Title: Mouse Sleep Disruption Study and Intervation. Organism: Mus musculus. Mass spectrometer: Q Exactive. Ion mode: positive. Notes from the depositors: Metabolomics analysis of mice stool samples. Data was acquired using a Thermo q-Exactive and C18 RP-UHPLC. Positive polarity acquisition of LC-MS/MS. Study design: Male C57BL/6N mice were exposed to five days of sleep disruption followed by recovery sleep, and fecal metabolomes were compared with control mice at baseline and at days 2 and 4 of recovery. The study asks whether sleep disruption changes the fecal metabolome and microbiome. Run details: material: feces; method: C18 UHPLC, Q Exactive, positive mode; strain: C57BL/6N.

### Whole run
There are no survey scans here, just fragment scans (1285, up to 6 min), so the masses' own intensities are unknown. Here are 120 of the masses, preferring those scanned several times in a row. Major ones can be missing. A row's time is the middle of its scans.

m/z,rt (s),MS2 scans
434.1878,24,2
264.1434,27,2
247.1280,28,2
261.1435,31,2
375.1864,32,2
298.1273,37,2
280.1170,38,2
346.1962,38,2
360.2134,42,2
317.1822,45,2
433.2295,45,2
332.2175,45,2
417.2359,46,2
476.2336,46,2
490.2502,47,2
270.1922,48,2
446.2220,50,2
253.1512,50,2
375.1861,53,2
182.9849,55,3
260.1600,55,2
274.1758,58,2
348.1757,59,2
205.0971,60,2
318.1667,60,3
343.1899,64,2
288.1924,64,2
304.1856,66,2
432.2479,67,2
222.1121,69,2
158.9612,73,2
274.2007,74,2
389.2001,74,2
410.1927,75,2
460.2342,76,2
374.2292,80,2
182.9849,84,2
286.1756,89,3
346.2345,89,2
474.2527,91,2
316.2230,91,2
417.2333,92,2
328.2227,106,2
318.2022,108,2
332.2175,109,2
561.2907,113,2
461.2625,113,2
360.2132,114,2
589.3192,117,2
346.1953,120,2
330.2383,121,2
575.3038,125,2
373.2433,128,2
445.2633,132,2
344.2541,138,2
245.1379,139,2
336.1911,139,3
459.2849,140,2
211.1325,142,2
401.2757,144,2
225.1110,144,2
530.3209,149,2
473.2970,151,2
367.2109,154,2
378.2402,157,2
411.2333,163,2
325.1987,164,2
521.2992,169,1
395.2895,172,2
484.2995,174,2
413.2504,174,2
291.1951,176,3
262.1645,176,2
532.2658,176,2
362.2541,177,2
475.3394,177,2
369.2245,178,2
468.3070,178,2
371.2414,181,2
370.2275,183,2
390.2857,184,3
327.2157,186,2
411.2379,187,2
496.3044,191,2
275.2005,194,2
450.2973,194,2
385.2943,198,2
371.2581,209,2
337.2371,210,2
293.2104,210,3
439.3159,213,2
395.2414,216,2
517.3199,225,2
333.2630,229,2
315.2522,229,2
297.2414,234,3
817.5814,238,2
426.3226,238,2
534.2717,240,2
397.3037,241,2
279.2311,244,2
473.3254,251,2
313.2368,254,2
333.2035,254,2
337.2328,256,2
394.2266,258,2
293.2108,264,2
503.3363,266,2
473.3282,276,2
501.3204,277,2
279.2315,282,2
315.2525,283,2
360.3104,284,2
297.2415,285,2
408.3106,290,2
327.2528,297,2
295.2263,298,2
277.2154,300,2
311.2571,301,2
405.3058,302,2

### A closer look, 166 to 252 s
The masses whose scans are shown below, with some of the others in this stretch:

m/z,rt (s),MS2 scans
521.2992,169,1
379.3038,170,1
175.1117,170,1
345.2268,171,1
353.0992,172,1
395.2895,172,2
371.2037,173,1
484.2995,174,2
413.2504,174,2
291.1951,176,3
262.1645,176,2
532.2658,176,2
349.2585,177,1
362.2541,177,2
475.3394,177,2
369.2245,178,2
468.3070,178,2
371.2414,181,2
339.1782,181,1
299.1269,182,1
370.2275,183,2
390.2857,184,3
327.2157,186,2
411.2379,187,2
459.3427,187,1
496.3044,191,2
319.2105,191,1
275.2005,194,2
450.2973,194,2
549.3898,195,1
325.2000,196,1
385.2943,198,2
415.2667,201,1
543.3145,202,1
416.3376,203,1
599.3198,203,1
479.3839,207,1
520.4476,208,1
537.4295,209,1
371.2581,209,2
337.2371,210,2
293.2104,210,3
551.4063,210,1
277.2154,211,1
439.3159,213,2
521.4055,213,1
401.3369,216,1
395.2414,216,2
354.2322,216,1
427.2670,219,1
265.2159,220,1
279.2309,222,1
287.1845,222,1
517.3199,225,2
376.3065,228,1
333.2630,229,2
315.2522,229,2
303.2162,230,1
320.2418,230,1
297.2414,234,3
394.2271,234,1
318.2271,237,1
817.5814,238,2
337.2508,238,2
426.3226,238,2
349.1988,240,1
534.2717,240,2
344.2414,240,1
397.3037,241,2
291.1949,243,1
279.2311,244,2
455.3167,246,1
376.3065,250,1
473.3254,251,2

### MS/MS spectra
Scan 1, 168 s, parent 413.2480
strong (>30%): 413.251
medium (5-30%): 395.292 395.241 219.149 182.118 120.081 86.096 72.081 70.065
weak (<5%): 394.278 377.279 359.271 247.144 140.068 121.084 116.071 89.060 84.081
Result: Low-mass fragments fit 120.081 C8H10N+, 116.071 C5H10NO2+, 89.060 C4H9O2+, 86.096 C5H12N+, 84.081 C5H10N+, 72.081 C4H10N+, 70.065 C4H8N+. Commonly read as 120.081 (phenylalanine immonium), 86.096 (leucine or isoleucine immonium), 70.065 (proline immonium), though other structures fit.

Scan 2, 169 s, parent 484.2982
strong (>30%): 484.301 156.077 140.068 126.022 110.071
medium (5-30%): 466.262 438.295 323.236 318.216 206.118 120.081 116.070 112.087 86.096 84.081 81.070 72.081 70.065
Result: Tentative composition C24H42N3O7+. A better scan would help confirm this.
Peak formulas, by exact mass:
70.065 = C4H8N+
72.081 = C4H10N+
81.070 = C6H9+
84.081 = C5H10N+
86.096 = C5H12N+
110.071 = C5H8N3+
112.087 = C5H10N3+
116.070 = C5H10NO2+
120.081 = C8H10N+
156.077 = C6H10N3O2+
206.118 = C12H16NO2+
318.216 = C18H28N3O2+
323.236 = C23H31O+
438.295 = C23H40N3O5+ (CH2O2 lost)
484.301 = C24H42N3O7+ (precursor)

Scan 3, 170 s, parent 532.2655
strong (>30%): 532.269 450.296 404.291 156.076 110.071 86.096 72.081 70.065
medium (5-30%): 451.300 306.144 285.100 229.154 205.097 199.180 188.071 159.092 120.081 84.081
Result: Low-mass fragments fit 159.092 C10H11N2+, 156.076 C6H10N3O2+, 120.081 C8H10N+, 86.096 C5H12N+, 84.081 C5H10N+, 72.081 C4H10N+, 70.065 C4H8N+. Commonly read as 159.092 (tryptophan immonium), 120.081 (phenylalanine immonium), 86.096 (leucine or isoleucine immonium), though other structures fit. Formula candidates: C24H42N3O8S+, score 0.09; C28H42N3O3S2+, score 0.08.

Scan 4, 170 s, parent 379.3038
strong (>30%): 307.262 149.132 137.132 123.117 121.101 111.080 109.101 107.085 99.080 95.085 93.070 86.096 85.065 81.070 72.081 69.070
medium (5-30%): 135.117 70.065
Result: Low-mass fragments fit 149.132 C11H17+, 137.132 C10H17+, 135.117 C10H15+, 123.117 C9H15+, 121.101 C9H13+, 109.101 C8H13+, 107.085 C8H11+, 95.085 C7H11+, 93.070 C7H9+, 86.096 C5H12N+, 81.070 C6H9+, 72.081 C4H10N+, 70.065 C4H8N+, 69.070 C5H9+. Commonly read as 86.096 (leucine or isoleucine immonium), 70.065 (proline immonium), though other structures fit.

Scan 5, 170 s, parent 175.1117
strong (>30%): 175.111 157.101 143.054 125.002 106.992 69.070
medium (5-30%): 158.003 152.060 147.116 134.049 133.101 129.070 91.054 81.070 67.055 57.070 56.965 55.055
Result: Tentative composition C12H15O+. May be an in-source fragment.

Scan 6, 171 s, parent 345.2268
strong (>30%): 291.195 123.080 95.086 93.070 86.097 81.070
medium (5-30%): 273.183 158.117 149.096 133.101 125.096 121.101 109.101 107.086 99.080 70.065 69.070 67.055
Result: Mass differences fit 3 H2O to 291.195. Low-mass fragments fit 133.101 C10H13+, 121.101 C9H13+, 109.101 C8H13+, 107.086 C8H11+, 95.086 C7H11+, 93.070 C7H9+, 86.097 C5H12N+, 81.070 C6H9+, 70.065 C4H8N+, 69.070 C5H9+, 67.055 C5H7+. Commonly read as 86.097 (leucine or isoleucine immonium), 70.065 (proline immonium), though other structures fit.

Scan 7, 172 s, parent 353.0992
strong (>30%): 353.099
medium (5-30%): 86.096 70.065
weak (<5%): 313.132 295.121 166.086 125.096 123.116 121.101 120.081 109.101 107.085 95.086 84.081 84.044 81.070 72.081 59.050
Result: Low-mass fragments fit 123.116 C9H15+, 121.101 C9H13+, 120.081 C8H10N+, 109.101 C8H13+, 107.085 C8H11+, 95.086 C7H11+, 86.096 C5H12N+, 84.081 C5H10N+, 84.044 C4H6NO+, 81.070 C6H9+, 72.081 C4H10N+, 70.065 C4H8N+, 59.050 C3H7O+. Commonly read as 120.081 (phenylalanine immonium), 86.096 (leucine or isoleucine immonium), 84.044 (glutamate or glutamine fragment), though other structures fit. Formula candidates: C15H17N2O8+, score 0.09.

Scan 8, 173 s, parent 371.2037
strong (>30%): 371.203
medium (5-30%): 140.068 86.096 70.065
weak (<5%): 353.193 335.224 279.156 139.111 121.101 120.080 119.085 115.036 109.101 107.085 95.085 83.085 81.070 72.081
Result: Mass differences fit H2O to 353.193. Low-mass fragments fit 121.101 C9H13+, 120.080 C8H10N+, 119.085 C9H11+, 109.101 C8H13+, 107.085 C8H11+, 95.085 C7H11+, 86.096 C5H12N+, 83.085 C6H11+, 81.070 C6H9+, 72.081 C4H10N+, 70.065 C4H8N+. Commonly read as 86.096 (leucine or isoleucine immonium), 70.065 (proline immonium), though other structures fit.

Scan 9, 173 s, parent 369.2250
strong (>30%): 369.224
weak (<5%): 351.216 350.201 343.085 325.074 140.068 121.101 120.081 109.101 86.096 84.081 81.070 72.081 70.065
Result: Mass differences fit H2O to 351.216. Low-mass fragments fit 121.101 C9H13+, 120.081 C8H10N+, 109.101 C8H13+, 86.096 C5H12N+, 84.081 C5H10N+, 81.070 C6H9+, 72.081 C4H10N+, 70.065 C4H8N+. Commonly read as 120.081 (phenylalanine immonium), 86.096 (leucine or isoleucine immonium), 84.081 (lysine or pipecolate immonium), though other structures fit.

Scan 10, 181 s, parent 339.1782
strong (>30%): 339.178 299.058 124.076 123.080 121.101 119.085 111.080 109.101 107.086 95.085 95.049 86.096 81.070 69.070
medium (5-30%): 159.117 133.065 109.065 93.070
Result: Formula candidates: C12H28N4O5P+, score 0.57. The first would be C12H27N4O5P as [M+H]+. If C12H28N4O5P+: fragment formulas: 124.076 C7H10NO+, 121.101 C9H13+, 119.085 C9H11+, 109.101 C8H13+, 109.065 C7H9O+, 107.086 C8H11+, 95.085 C7H11+, 95.049 C6H7O+, 93.070 C7H9+, 86.096 C5H12N+, 81.070 C6H9+, 69.070 C5H9+.

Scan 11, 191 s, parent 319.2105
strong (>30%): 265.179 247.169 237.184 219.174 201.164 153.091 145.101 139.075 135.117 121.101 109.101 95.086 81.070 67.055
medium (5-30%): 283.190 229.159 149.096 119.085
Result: Likely formula C16H30O6 ([M+H]+, ion C16H31O6+).
Peak formulas, by exact mass:
67.055 = C5H7+
81.070 = C6H9+
95.086 = C7H11+
109.101 = C8H13+
119.085 = C9H11+
121.101 = C9H13+
135.117 = C10H15+
139.075 = C8H11O2+
145.101 = C11H13+
149.096 = C10H13O+
153.091 = C9H13O2+
201.164 = C15H21+
219.174 = C15H23O+
229.159 = C16H21O+
237.184 = C15H25O2+
247.169 = C16H23O2+
265.179 = C16H25O3+ (3 H2O lost)
283.190 = C16H27O4+ (2 H2O lost)
Candidates for C16H30O6 [M+H]+, with the chance of each:
7,8-dihydroxyhexadecanedioic acid, O=C(O)CCCCCCCC(O)C(O)CCCCCC(=O)O (0.23)
not listed (0.77)

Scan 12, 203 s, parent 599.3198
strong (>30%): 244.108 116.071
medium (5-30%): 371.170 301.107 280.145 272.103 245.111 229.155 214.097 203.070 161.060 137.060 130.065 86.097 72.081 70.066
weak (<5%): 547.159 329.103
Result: Low-mass fragments fit 130.065 C9H8N+, 116.071 C5H10NO2+, 86.097 C5H12N+, 72.081 C4H10N+, 70.066 C4H8N+. Commonly read as 86.097 (leucine or isoleucine immonium), though other structures fit.

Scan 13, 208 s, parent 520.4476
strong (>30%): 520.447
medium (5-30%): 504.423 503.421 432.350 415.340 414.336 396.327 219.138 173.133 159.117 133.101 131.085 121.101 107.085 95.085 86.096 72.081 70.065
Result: Likely formula C31H57N3O3 ([M+H]+, ion C31H58N3O3+).
Peak formulas, by exact mass:
70.065 = C4H8N+
72.081 = C4H10N+
86.096 = C5H12N+
95.085 = C7H11+
107.085 = C8H11+
121.101 = C9H13+
131.085 = C10H11+
133.101 = C10H13+
159.117 = C12H15+
173.133 = C13H17+
219.138 = C14H19O2+
503.421 = C31H55N2O3+ (NH3 lost)
520.447 = C31H58N3O3+ (precursor)
Candidates for C31H57N3O3 [M+H]+, with the chance of each:
CC(CCC(=O)O)C1CCC2C3C(O)CC4CC(NCCCNCCCCN)CCC4(C)C3CCC12C (0.09)
CC(CCC(=O)NCCCNCCCCN)C1CCC2C3CC(O)C4CC(O)CCC4(C)C3CCC12C (in silico) (0.06)
not listed (0.85)

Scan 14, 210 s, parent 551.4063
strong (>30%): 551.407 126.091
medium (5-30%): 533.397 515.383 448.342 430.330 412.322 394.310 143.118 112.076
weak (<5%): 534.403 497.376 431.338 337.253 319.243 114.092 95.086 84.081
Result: Likely formula C31H54N2O6 ([M+H]+, ion C31H55N2O6+).
Peak formulas, by exact mass:
84.081 = C5H10N+
95.086 = C7H11+
112.076 = C6H10NO+
114.092 = C6H12NO+
126.091 = C7H12NO+
143.118 = C7H15N2O+
394.310 = C24H42O4+•
430.330 = C27H44NO3+
431.338 = C24H47O6+
448.342 = C27H46NO4+
497.376 = C31H49N2O3+ (3 H2O lost)
515.383 = C31H51N2O4+ (2 H2O lost)
533.397 = C31H53N2O5+ (H2O lost)
551.407 = C31H55N2O6+ (precursor)
Candidates for C31H54N2O6 [M+H]+, with the chance of each:
CC(CCC(=O)NCCCNCCCC(=O)O)C1CCC2C3C(O)CC4CC(O)CCC4(C)C3CC(O)C12C (in silico) (0.15)
not listed (0.85)

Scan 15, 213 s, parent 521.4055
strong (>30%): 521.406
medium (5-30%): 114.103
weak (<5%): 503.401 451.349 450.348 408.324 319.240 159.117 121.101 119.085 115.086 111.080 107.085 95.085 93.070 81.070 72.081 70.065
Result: Likely formula C29H52N4O4 ([M+H]+, ion C29H53N4O4+).
Peak formulas, by exact mass:
70.065 = C4H8N+
72.081 = C4H10N+
81.070 = C6H9+
93.070 = C7H9+
95.085 = C7H11+
107.085 = C8H11+
111.080 = C7H11O+
114.103 = C5H12N3+
115.086 = C5H11N2O+
119.085 = C9H11+
121.101 = C9H13+
159.117 = C12H15+
319.240 = C19H31N2O2+
450.348 = C29H44N3O+
521.406 = C29H53N4O4+ (precursor)
Candidates for C29H52N4O4 [M+H]+, with the chance of each:
CC(CCC(=O)NCCCCNC(=N)N)C1CCC2C3C(O)C(O)C4CC(O)CCC4(C)C3CCC12C (in silico) (0.14)
CC(CCC(=O)NCCCCNC(=N)N)C1C(O)CC2C3C(O)CC4CC(O)CCC4(C)C3CCC21C (in silico) (0.03)
CC(CCC(=O)NCCCCNC(=N)N)C1CCC2C3C(O)CC4CC(O)CCC4(C)C3CC(O)C12C (in silico) (0.03)
not listed (0.80)

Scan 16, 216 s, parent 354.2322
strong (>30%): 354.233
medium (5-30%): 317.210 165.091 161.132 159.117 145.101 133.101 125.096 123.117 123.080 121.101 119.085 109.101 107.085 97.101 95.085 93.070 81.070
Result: Low-mass fragments fit 161.132 C12H17+, 159.117 C12H15+, 145.101 C11H13+, 133.101 C10H13+, 123.117 C9H15+, 121.101 C9H13+, 119.085 C9H11+, 109.101 C8H13+, 107.085 C8H11+, 97.101 C7H13+, 95.085 C7H11+, 93.070 C7H9+, 81.070 C6H9+.

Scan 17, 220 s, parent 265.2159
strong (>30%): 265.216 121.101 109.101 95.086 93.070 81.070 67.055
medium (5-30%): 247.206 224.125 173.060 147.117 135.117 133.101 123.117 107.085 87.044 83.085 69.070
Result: Ion formula C17H29O2+; adduct and structure open.
Peak formulas, by exact mass:
67.055 = C5H7+
69.070 = C5H9+
81.070 = C6H9+
83.085 = C6H11+
87.044 = C4H7O2+
93.070 = C7H9+
95.086 = C7H11+
107.085 = C8H11+
109.101 = C8H13+
121.101 = C9H13+
123.117 = C9H15+
133.101 = C10H13+
135.117 = C10H15+
147.117 = C11H15+
247.206 = C17H27O+ (H2O lost)
265.216 = C17H29O2+ (precursor)

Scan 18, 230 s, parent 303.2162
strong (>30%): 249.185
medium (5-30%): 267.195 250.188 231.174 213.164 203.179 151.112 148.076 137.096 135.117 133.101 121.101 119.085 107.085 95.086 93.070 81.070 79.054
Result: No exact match. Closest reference: 13,14-dihydro Prostaglandin F1-alpha, CCCCCC(O)CCC1C(O)CC(O)C1CCCCCCC(=O)O ([M+H]+ 359.2792), shifted by -56.0626 (-C4H8). So [M+H]+ of C16H30O5. The formula is firmer than the structure.
Peak formulas, by exact mass:
79.054 = C6H7+
81.070 = C6H9+
93.070 = C7H9+
95.086 = C7H11+
107.085 = C8H11+
119.085 = C9H11+
121.101 = C9H13+
133.101 = C10H13+
135.117 = C10H15+
213.164 = C16H21+
231.174 = C16H23O+
249.185 = C16H25O2+ (3 H2O lost)
267.195 = C16H27O3+ (2 H2O lost)

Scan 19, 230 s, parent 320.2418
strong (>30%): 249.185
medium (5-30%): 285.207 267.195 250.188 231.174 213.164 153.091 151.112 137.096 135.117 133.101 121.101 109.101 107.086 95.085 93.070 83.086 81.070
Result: Appears at about the same time as scan 18, and together they fit one molecule, C16H30O5, as [M+H]+ there and [M+NH4]+ here. The ion is then C16H34NO5+.
Peak formulas, by exact mass:
81.070 = C6H9+
83.086 = C6H11+
93.070 = C7H9+
95.085 = C7H11+
107.086 = C8H11+
109.101 = C8H13+
121.101 = C9H13+
133.101 = C10H13+
135.117 = C10H15+
137.096 = C9H13O+
151.112 = C10H15O+
153.091 = C9H13O2+
231.174 = C16H23O+
249.185 = C16H25O2+
267.195 = C16H27O3+ (2 H2O + NH3 lost)
285.207 = C16H29O4+ (H2O + NH3 lost)

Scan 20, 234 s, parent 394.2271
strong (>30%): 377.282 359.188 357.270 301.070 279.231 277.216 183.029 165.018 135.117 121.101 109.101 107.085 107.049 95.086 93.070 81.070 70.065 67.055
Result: Ion formula C18H36NO6S+; adduct and structure open.
Peak formulas, by exact mass:
67.055 = C5H7+
81.070 = C6H9+
93.070 = C7H9+
95.086 = C7H11+
107.049 = C7H7O+
107.085 = C8H11+
109.101 = C8H13+
121.101 = C9H13+
135.117 = C10H15+
165.018 = C8H5O4+
183.029 = C8H7O5+
359.188 = C18H31O5S+ (H2O + NH3 lost)

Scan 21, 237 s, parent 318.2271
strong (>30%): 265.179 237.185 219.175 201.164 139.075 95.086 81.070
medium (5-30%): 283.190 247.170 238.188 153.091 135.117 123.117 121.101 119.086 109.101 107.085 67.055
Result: Likely formula C16H28O5 ([M+NH4]+, ion C16H32NO5+).
Peak formulas, by exact mass:
67.055 = C5H7+
81.070 = C6H9+
95.086 = C7H11+
107.085 = C8H11+
109.101 = C8H13+
119.086 = C9H11+
121.101 = C9H13+
123.117 = C9H15+
135.117 = C10H15+
139.075 = C8H11O2+
153.091 = C9H13O2+
201.164 = C15H21+
219.175 = C15H23O+
237.185 = C15H25O2+
247.170 = C16H23O2+
265.179 = C16H25O3+ (2 H2O + NH3 lost)
283.190 = C16H27O4+ (H2O + NH3 lost)

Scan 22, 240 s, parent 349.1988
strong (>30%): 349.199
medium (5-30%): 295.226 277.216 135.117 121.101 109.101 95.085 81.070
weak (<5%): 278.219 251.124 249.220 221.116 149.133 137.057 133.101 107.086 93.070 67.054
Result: Likely formula C18H30O5 ([M+Na]+, ion C18H30NaO5+).
Peak formulas, by exact mass:
67.054 = C5H7+
81.070 = C6H9+
93.070 = C7H9+
95.085 = C7H11+
107.086 = C8H11+
109.101 = C8H13+
121.101 = C9H13+
133.101 = C10H13+
135.117 = C10H15+
137.057 = C6H10NaO2+
149.133 = C11H17+
221.116 = C11H18NaO3+
251.124 = C12H20NaO4+ (C6H10O lost)
349.199 = C18H30NaO5+ (precursor)

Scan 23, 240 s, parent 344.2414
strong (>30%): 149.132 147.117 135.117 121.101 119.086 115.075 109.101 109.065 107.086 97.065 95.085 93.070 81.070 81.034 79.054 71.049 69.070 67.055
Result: Elutes with scan 22, and together they fit one molecule, C18H30O5, as [M+Na]+ there and [M+NH4]+ here. The ion is then C18H34NO5+.
Peak formulas, by exact mass:
67.055 = C5H7+
69.070 = C5H9+
71.049 = C4H7O+
79.054 = C6H7+
81.034 = C5H5O+
81.070 = C6H9+
93.070 = C7H9+
95.085 = C7H11+
97.065 = C6H9O+
107.086 = C8H11+
109.065 = C7H9O+
109.101 = C8H13+
115.075 = C6H11O2+
119.086 = C9H11+
121.101 = C9H13+
135.117 = C10H15+
147.117 = C11H15+
149.132 = C11H17+

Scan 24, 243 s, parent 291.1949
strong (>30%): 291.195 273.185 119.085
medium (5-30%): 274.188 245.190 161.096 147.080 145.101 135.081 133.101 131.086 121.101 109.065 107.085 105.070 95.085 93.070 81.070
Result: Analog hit: FA 18:2;O3 | [M+H-2H2O]+ | delta -2.0157 | -H2. Ion formula C18H27O3+. Treat the relationship as a lead only.
Peak formulas, by exact mass:
81.070 = C6H9+
93.070 = C7H9+
95.085 = C7H11+
105.070 = C8H9+
107.085 = C8H11+
109.065 = C7H9O+
119.085 = C9H11+
121.101 = C9H13+
131.086 = C10H11+
133.101 = C10H13+
135.081 = C9H11O+
145.101 = C11H13+
147.080 = C10H11O+
161.096 = C11H13O+
245.190 = C17H25O+ (CH2O2 lost)
273.185 = C18H25O2+ (H2O lost)
291.195 = C18H27O3+ (precursor)

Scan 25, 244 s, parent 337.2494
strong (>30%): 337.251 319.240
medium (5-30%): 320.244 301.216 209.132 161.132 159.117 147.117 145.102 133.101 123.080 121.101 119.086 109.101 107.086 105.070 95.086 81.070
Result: Ion formula C24H33O+; adduct and structure open.
Peak formulas, by exact mass:
81.070 = C6H9+
95.086 = C7H11+
105.070 = C8H9+
107.086 = C8H11+
109.101 = C8H13+
119.086 = C9H11+
121.101 = C9H13+
123.080 = C8H11O+
133.101 = C10H13+
145.102 = C11H13+
147.117 = C11H15+
159.117 = C12H15+
161.132 = C12H17+
209.132 = C16H17+
319.240 = C24H31+ (H2O lost)
337.251 = C24H33O+ (precursor)

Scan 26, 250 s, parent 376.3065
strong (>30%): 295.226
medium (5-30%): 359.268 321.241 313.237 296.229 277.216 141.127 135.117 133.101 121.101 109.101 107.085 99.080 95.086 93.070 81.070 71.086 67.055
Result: Likely formula C20H38O5 ([M+NH4]+, ion C20H42NO5+).
Peak formulas, by exact mass:
67.055 = C5H7+
71.086 = C5H11+
81.070 = C6H9+
93.070 = C7H9+
95.086 = C7H11+
99.080 = C6H11O+
107.085 = C8H11+
109.101 = C8H13+
121.101 = C9H13+
133.101 = C10H13+
135.117 = C10H15+
141.127 = C9H17O+
277.216 = C18H29O2+
295.226 = C18H31O3+
313.237 = C18H33O4+

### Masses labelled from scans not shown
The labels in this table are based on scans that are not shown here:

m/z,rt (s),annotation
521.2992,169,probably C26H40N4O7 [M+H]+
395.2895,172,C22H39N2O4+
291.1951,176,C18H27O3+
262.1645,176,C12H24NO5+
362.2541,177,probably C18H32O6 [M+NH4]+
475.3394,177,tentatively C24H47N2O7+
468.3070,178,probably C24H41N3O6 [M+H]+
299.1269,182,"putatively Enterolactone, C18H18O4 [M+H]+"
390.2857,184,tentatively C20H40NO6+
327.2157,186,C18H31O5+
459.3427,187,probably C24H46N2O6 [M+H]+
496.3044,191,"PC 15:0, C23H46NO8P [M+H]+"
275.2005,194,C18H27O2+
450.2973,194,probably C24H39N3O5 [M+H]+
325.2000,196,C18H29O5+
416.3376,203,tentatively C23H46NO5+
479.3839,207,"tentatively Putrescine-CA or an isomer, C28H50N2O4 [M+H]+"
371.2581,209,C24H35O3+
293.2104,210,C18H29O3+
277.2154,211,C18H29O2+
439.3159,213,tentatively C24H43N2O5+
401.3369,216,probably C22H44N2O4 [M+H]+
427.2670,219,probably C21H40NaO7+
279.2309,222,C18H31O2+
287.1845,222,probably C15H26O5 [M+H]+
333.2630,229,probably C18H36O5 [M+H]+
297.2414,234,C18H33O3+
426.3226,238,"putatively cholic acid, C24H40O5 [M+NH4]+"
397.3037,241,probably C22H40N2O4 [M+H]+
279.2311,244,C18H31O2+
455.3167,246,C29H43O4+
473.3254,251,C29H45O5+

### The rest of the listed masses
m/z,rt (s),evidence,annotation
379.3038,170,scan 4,unknown
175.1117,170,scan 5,tentatively C12H15O+
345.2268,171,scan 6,unknown
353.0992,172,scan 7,unknown
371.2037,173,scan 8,unknown
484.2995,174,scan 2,tentatively C24H42N3O7+
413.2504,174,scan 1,unknown
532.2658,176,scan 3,unknown
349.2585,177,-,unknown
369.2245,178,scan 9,unknown
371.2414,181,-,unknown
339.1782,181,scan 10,unknown
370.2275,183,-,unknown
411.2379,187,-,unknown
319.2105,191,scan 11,probably C16H30O6 [M+H]+
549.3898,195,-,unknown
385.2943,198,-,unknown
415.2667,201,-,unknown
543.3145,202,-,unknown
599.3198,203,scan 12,unknown
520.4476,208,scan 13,probably C31H57N3O3 [M+H]+
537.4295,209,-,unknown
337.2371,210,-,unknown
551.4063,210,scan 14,probably C31H54N2O6 [M+H]+
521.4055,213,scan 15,probably C29H52N4O4 [M+H]+
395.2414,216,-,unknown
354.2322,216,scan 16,unknown
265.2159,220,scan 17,C17H29O2+
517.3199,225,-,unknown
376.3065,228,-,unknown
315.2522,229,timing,probably [M+H-H2O]+ of the molecule that gives 333.2630 (C18H36O5)
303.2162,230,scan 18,probably C16H30O5 [M+H]+
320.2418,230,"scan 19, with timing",probably [M+NH4]+ of the molecule that gives 303.2162 (C16H30O5)
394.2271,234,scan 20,C18H36NO6S+
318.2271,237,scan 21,probably C16H28O5 [M+NH4]+
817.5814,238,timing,probably [2M+H]+ of the molecule that gives 426.3226 (putatively cholic acid)
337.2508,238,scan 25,C24H33O+
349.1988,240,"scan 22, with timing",probably [M+Na]+ of the molecule that gives 344.2414 (C18H30O5)
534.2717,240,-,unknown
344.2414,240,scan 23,probably C18H30O5 [M+NH4]+
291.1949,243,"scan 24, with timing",probably [M+H-2H2O]+ of the molecule that gives 344.2414 (C18H30O5)
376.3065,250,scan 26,probably C20H38O5 [M+NH4]+

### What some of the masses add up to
- At 229 s, 2 masses probably come from one molecule, C18H36O5: 333.2630 [M+H]+ and 315.2522 [M+H-H2O]+.
- At 230 s, 2 masses probably come from one molecule, C16H30O5: 303.2162 [M+H]+ and 320.2418 [M+NH4]+.
- At 238 s, 2 masses probably come from one molecule, putatively cholic acid (C24H40O5): 426.3226 [M+NH4]+ and 817.5814 [2M+H]+.
- At 240 s, 3 masses probably come from one molecule, C18H30O5: 344.2414 [M+NH4]+, 349.1988 [M+Na]+ and 291.1949 [M+H-2H2O]+.